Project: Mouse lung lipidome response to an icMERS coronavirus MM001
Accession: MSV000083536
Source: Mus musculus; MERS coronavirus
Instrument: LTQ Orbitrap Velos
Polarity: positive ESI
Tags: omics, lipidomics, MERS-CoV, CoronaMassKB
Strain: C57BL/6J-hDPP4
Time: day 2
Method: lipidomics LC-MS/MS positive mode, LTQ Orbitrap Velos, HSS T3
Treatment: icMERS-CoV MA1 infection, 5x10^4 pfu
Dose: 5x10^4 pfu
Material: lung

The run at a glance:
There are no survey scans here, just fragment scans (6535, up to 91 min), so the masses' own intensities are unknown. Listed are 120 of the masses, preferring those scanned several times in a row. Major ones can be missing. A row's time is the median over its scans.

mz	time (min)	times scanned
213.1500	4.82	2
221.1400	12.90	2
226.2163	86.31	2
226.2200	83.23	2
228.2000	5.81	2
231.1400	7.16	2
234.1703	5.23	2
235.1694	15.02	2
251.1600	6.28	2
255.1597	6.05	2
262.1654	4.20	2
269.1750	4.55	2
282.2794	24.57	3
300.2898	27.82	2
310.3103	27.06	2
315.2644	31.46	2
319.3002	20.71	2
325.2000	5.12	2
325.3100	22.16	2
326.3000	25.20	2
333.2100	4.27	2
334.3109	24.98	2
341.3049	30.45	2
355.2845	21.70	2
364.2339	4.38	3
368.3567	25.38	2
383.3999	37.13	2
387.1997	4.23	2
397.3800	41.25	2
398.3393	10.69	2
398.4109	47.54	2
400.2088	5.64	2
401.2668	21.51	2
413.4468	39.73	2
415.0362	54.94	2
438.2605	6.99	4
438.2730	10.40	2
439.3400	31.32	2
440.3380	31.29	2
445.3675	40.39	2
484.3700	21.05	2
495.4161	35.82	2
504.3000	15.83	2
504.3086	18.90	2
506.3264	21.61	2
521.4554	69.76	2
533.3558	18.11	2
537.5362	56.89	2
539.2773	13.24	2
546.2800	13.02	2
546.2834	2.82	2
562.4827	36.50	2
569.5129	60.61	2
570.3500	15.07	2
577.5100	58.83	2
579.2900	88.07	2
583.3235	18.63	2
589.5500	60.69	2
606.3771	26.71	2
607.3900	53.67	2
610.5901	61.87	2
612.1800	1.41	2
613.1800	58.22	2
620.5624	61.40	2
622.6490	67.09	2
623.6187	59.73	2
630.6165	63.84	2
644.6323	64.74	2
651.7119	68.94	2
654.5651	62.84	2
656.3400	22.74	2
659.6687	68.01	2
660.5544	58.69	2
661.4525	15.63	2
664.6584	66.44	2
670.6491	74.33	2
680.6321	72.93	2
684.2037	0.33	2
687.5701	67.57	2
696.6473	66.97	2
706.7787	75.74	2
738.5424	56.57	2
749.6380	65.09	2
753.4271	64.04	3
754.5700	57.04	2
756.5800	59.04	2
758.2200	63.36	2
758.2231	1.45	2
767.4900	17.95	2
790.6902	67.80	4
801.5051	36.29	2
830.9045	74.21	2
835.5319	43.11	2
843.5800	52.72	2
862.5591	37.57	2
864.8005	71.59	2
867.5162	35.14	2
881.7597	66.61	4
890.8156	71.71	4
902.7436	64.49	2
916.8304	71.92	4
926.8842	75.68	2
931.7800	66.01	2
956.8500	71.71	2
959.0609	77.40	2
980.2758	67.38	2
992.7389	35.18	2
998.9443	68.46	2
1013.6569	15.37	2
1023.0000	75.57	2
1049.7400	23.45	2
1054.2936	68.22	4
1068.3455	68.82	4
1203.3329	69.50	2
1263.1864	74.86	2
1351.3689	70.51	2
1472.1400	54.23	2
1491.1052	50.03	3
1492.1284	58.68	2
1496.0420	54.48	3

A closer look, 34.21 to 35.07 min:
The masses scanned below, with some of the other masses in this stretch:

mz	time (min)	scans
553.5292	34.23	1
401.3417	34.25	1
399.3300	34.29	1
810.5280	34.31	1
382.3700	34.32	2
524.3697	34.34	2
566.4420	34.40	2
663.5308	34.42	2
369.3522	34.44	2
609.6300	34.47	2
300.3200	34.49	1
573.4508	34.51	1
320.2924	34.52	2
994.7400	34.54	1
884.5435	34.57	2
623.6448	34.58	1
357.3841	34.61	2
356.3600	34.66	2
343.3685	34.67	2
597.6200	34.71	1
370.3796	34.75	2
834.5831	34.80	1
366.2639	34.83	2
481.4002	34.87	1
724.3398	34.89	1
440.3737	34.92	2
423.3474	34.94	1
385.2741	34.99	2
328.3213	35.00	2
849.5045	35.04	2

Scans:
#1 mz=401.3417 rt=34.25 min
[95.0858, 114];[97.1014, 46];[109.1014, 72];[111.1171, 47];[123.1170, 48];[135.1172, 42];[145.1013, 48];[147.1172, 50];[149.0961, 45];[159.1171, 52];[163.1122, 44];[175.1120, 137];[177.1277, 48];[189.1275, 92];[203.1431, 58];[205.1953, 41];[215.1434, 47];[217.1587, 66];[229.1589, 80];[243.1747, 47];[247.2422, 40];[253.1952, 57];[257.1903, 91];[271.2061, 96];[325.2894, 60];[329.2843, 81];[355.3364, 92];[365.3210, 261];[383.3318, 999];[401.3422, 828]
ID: Ion formula C27H45O2+; adduct and structure open. Estimated probability 1.00. Class: Steroids and steroid derivatives.
Assigned peaks: 401.3422 C27H45O2+ precursor; 383.3318 C27H43O+ (loss of H2O); 365.3210 C27H41+ (loss of 2 H2O); 355.3364 C26H43+ (loss of CH2O2); 329.2843 C23H37O+ (loss of C4H8O); 325.2894 C24H37+ (loss of C3H8O2); 271.2061 C19H27O+; 257.1903 C18H25O+; 247.2422 C18H31+; 243.1747 C17H23O+; 229.1589 C16H21O+; 217.1587 C15H21O+; 215.1434 C15H19O+; 205.1953 C15H25+; 203.1431 C14H19O+; 189.1275 C13H17O+; 177.1277 C12H17O+; 175.1120 C12H15O+; 163.1122 C11H15O+; 159.1171 C12H15+; 149.0961 C10H13O+; 147.1172 C11H15+; 145.1013 C11H13+; 135.1172 C10H15+; 123.1170 C9H15+; 111.1171 C8H15+; 109.1014 C8H13+; 97.1014 C7H13+; 95.0858 C7H11+

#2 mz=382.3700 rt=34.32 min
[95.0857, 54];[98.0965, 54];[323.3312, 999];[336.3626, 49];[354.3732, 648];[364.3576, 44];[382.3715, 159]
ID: Candidate ion formulas, none certain: C24H48NO2+, score 0.81. If right, neutral C24H47NO2, [M+H]+. If C24H48NO2+: assigned ions: 364.3576 C24H46NO+, 354.3732 C23H48NO+, 336.3626 C23H46N+, 323.3312 C22H43O+, 98.0965 C6H12N+, 95.0857 C7H11+.

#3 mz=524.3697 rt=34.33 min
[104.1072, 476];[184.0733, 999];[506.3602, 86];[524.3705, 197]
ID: Level 3: LPC 18:0 | C26H54NO7P | [M+H]+. The spectrum gives chain length, not branching or attachment site.
Assigned peaks: 524.3705 C26H55NO7P+ precursor; 506.3602 C26H53NO6P+ (loss of H2O); 184.0733 C5H15NO4P+; 104.1072 C5H14NO+

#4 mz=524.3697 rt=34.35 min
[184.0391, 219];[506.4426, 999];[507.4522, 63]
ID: Ion formula C26H55NO7P+; adduct and structure open. A better scan would help confirm this. Some main peaks are unassigned, so the spectrum may be mixed.

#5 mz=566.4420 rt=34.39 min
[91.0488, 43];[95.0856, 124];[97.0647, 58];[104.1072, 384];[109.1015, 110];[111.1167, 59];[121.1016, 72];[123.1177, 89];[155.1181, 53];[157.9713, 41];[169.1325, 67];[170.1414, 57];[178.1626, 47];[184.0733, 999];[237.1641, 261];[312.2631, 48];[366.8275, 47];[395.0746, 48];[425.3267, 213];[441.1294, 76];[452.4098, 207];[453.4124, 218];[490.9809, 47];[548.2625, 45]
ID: Low-mass fragments fit 123.1177 C9H15+, 121.1016 C9H13+, 111.1167 C8H15+, 109.1015 C8H13+, 104.1072 C5H14NO+, 95.0856 C7H11+. Commonly read as 104.1072 (choline), though other structures fit.

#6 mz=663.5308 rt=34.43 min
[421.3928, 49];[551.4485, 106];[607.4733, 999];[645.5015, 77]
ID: Ion formula probably C42H72NaO4+. Estimated probability 0.55.
Assigned peaks: 607.4733 C38H64NaO4+ (loss of C4H8)

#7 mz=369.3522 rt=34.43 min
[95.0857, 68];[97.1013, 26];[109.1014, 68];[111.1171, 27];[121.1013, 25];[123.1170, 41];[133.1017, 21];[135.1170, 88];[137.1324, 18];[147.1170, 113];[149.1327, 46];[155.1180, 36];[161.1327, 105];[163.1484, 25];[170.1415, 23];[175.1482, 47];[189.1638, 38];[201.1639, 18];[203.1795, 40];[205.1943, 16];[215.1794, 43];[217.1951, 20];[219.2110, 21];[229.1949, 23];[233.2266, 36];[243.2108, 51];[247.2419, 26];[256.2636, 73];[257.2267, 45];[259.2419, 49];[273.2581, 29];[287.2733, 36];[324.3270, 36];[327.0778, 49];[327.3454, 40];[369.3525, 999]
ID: Ion formula C27H45+; adduct and structure open. Estimated probability 1.00. Class: Steroids and steroid derivatives.
Assigned peaks: 369.3525 C27H45+ precursor; 287.2733 C21H35+ (loss of C6H10); 273.2581 C20H33+ (loss of C7H12); 259.2419 C19H31+; 257.2267 C19H29+; 247.2419 C18H31+; 243.2108 C18H27+; 233.2266 C17H29+; 229.1949 C17H25+; 219.2110 C16H27+; 217.1951 C16H25+; 215.1794 C16H23+; 205.1943 C15H25+; 203.1795 C15H23+; 201.1639 C15H21+; 189.1638 C14H21+; 175.1482 C13H19+; 163.1484 C12H19+; 161.1327 C12H17+; 149.1327 C11H17+; 147.1170 C11H15+; 137.1324 C10H17+; 135.1170 C10H15+; 133.1017 C10H13+; 123.1170 C9H15+; 121.1013 C9H13+; 111.1171 C8H15+; 109.1014 C8H13+; 97.1013 C7H13+; 95.0857 C7H11+

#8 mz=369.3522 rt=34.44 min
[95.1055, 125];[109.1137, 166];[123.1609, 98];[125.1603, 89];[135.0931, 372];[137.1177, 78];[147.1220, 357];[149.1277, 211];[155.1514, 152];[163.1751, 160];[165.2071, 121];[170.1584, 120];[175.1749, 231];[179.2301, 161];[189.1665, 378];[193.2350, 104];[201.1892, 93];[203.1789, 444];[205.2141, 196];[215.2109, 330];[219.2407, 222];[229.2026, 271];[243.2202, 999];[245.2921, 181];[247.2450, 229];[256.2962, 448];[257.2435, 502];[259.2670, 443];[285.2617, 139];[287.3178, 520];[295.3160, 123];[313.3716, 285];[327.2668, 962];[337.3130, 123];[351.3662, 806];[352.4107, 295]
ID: Ion formula C27H45+; adduct and structure open. A better scan would help confirm this. Some main peaks are unassigned, so the spectrum may be mixed.

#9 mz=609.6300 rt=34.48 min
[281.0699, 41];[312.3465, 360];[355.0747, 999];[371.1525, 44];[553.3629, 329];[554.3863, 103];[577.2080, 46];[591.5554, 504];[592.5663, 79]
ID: Likely siloxane background ion. A better scan would help confirm this. Estimated probability 0.93.

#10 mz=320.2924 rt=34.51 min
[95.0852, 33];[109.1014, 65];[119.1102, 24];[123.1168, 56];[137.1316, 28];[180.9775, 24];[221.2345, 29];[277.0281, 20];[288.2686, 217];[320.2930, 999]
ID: Neutral losses: CH4O to 288.2686. Low-mass fragments fit 123.1168 C9H15+, 109.1014 C8H13+. Candidate ion formulas, none certain: C21H38NO+, score 0.47.

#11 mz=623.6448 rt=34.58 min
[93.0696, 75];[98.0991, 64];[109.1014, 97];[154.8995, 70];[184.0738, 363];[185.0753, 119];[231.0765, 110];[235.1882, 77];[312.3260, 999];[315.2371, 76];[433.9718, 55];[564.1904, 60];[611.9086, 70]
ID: The ion at 312.3260 would be the monomer if this is a proton-bound dimer. Low-mass fragments fit 109.1014 C8H13+, 93.0696 C7H9+.

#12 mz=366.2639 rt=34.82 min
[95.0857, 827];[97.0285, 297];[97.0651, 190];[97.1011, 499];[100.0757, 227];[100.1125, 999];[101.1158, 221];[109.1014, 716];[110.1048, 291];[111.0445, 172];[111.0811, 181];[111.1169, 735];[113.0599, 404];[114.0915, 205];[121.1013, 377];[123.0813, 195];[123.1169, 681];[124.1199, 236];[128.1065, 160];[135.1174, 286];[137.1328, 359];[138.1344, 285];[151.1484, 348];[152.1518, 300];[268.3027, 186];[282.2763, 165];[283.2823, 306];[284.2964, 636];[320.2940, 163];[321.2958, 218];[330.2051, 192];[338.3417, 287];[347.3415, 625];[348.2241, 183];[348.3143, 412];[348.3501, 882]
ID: Ion formula probably C21H36NO4+. Estimated probability 0.57.
Assigned peaks: 151.1484 C11H19+; 137.1328 C10H17+; 135.1174 C10H15+; 128.1065 C7H14NO+; 123.1169 C9H15+; 123.0813 C8H11O+; 121.1013 C9H13+; 114.0915 C6H12NO+; 113.0599 C6H9O2+; 111.1169 C8H15+; 111.0811 C7H11O+; 111.0445 C6H7O2+; 109.1014 C8H13+; 100.1125 C6H14N+; 100.0757 C5H10NO+; 97.1011 C7H13+; 97.0651 C6H9O+; 97.0285 C5H5O2+; 95.0857 C7H11+

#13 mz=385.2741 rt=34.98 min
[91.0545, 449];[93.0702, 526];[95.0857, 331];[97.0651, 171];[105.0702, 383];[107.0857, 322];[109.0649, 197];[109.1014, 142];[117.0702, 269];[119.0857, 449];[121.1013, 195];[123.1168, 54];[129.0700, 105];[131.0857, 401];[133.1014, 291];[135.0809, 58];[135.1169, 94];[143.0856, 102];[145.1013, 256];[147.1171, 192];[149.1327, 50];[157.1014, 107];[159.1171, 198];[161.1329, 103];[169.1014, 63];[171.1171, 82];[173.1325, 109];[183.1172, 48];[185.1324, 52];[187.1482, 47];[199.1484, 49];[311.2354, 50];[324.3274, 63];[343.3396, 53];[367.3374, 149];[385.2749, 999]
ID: Ion formula C25H37O3+; adduct and structure open. Estimated probability 1.00.
Assigned peaks: 385.2749 C25H37O3+ precursor; 311.2354 C22H31O+ (loss of C3H6O2); 199.1484 C15H19+; 187.1482 C14H19+; 185.1324 C14H17+; 183.1172 C14H15+; 173.1325 C13H17+; 171.1171 C13H15+; 169.1014 C13H13+; 161.1329 C12H17+; 159.1171 C12H15+; 157.1014 C12H13+; 149.1327 C11H17+; 147.1171 C11H15+; 145.1013 C11H13+; 143.0856 C11H11+; 135.1169 C10H15+; 135.0809 C9H11O+; 133.1014 C10H13+; 131.0857 C10H11+; 129.0700 C10H9+; 123.1168 C9H15+; 121.1013 C9H13+; 119.0857 C9H11+; 117.0702 C9H9+; 109.1014 C8H13+; 109.0649 C7H9O+; 107.0857 C8H11+; 105.0702 C8H9+; 97.0651 C6H9O+; 95.0857 C7H11+; 93.0702 C7H9+; 91.0545 C7H7+

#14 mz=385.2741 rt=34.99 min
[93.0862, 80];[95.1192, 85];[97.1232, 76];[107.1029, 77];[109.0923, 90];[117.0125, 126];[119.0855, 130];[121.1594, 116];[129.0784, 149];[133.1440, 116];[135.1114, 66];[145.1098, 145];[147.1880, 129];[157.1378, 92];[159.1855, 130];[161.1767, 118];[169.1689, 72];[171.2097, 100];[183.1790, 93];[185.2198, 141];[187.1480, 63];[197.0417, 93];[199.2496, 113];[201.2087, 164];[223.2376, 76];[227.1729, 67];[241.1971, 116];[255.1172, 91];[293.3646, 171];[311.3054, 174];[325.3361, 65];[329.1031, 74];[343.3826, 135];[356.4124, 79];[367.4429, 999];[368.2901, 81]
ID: Ion formula C25H37O3+; adduct and structure open. A better scan would help confirm this. Some main peaks are unassigned, so the spectrum may be mixed.

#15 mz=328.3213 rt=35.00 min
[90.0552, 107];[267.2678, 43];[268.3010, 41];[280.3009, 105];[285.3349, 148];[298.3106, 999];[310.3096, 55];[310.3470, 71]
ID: C20H42NO2+; most likely C20H41NO2 as [M+H]+. No structure assigned. Estimated probability 0.86.
Assigned peaks: 310.3096 C20H40NO+ (loss of H2O); 298.3106 C19H40NO+ (loss of CH2O); 280.3009 C19H38N+ (loss of CH4O2); 268.3010 C18H38N+ (loss of C2H4O2); 267.2678 C18H35O+ (loss of C2H7NO); 90.0552 C3H8NO2+
Possible structures for C20H41NO2 [M+H]+ (probability): NAE 18:0, CCCCCCCCCCCCCCCCCC(=O)NCCO, p=0.46; N,N-Dimethylsphingosine, CCCCCCCCCCCCCC=CC(O)C(CO)N(C)C, p=0.03; none of these, p=0.51

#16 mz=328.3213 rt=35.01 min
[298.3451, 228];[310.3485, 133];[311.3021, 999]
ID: Ion formula probably C20H42NO2+. Some main peaks are unassigned, so the spectrum may be mixed.

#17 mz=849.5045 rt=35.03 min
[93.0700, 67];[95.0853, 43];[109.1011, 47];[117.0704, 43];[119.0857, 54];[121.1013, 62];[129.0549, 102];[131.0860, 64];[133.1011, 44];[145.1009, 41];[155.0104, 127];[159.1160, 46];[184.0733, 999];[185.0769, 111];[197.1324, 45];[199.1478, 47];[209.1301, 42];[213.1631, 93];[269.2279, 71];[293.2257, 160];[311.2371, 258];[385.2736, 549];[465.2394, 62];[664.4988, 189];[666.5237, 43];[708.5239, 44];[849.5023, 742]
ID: Low-mass fragments fit 131.0860 C10H11+, 121.1013 C9H13+, 119.0857 C9H11+, 93.0700 C7H9+.

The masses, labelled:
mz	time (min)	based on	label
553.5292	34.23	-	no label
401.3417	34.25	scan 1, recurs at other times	C27H45O2+ (perhaps background, or a peak's tail)
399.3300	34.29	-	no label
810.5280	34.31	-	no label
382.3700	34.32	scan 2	no label
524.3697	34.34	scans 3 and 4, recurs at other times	LPC 18:0, C26H54NO7P [M+H]+ (perhaps background, or a peak's tail)
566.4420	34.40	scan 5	no label
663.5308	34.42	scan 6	tentatively C42H72NaO4+
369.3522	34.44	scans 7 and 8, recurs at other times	C27H45+ (perhaps background, or a peak's tail)
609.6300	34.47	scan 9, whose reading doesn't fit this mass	no label
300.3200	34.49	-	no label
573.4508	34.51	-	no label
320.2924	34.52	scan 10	no label
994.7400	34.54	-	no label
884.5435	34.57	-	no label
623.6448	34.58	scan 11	no label
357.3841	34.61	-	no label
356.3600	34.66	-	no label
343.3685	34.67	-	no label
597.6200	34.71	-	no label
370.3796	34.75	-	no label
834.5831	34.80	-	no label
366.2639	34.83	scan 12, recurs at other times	tentatively C21H36NO4+ (perhaps background, or a peak's tail)
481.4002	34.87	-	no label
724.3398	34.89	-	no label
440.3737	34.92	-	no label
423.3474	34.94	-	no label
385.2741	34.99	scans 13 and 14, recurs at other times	C25H37O3+ (perhaps background, or a peak's tail)
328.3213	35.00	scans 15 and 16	probably C20H41NO2 [M+H]+
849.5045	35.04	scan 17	no label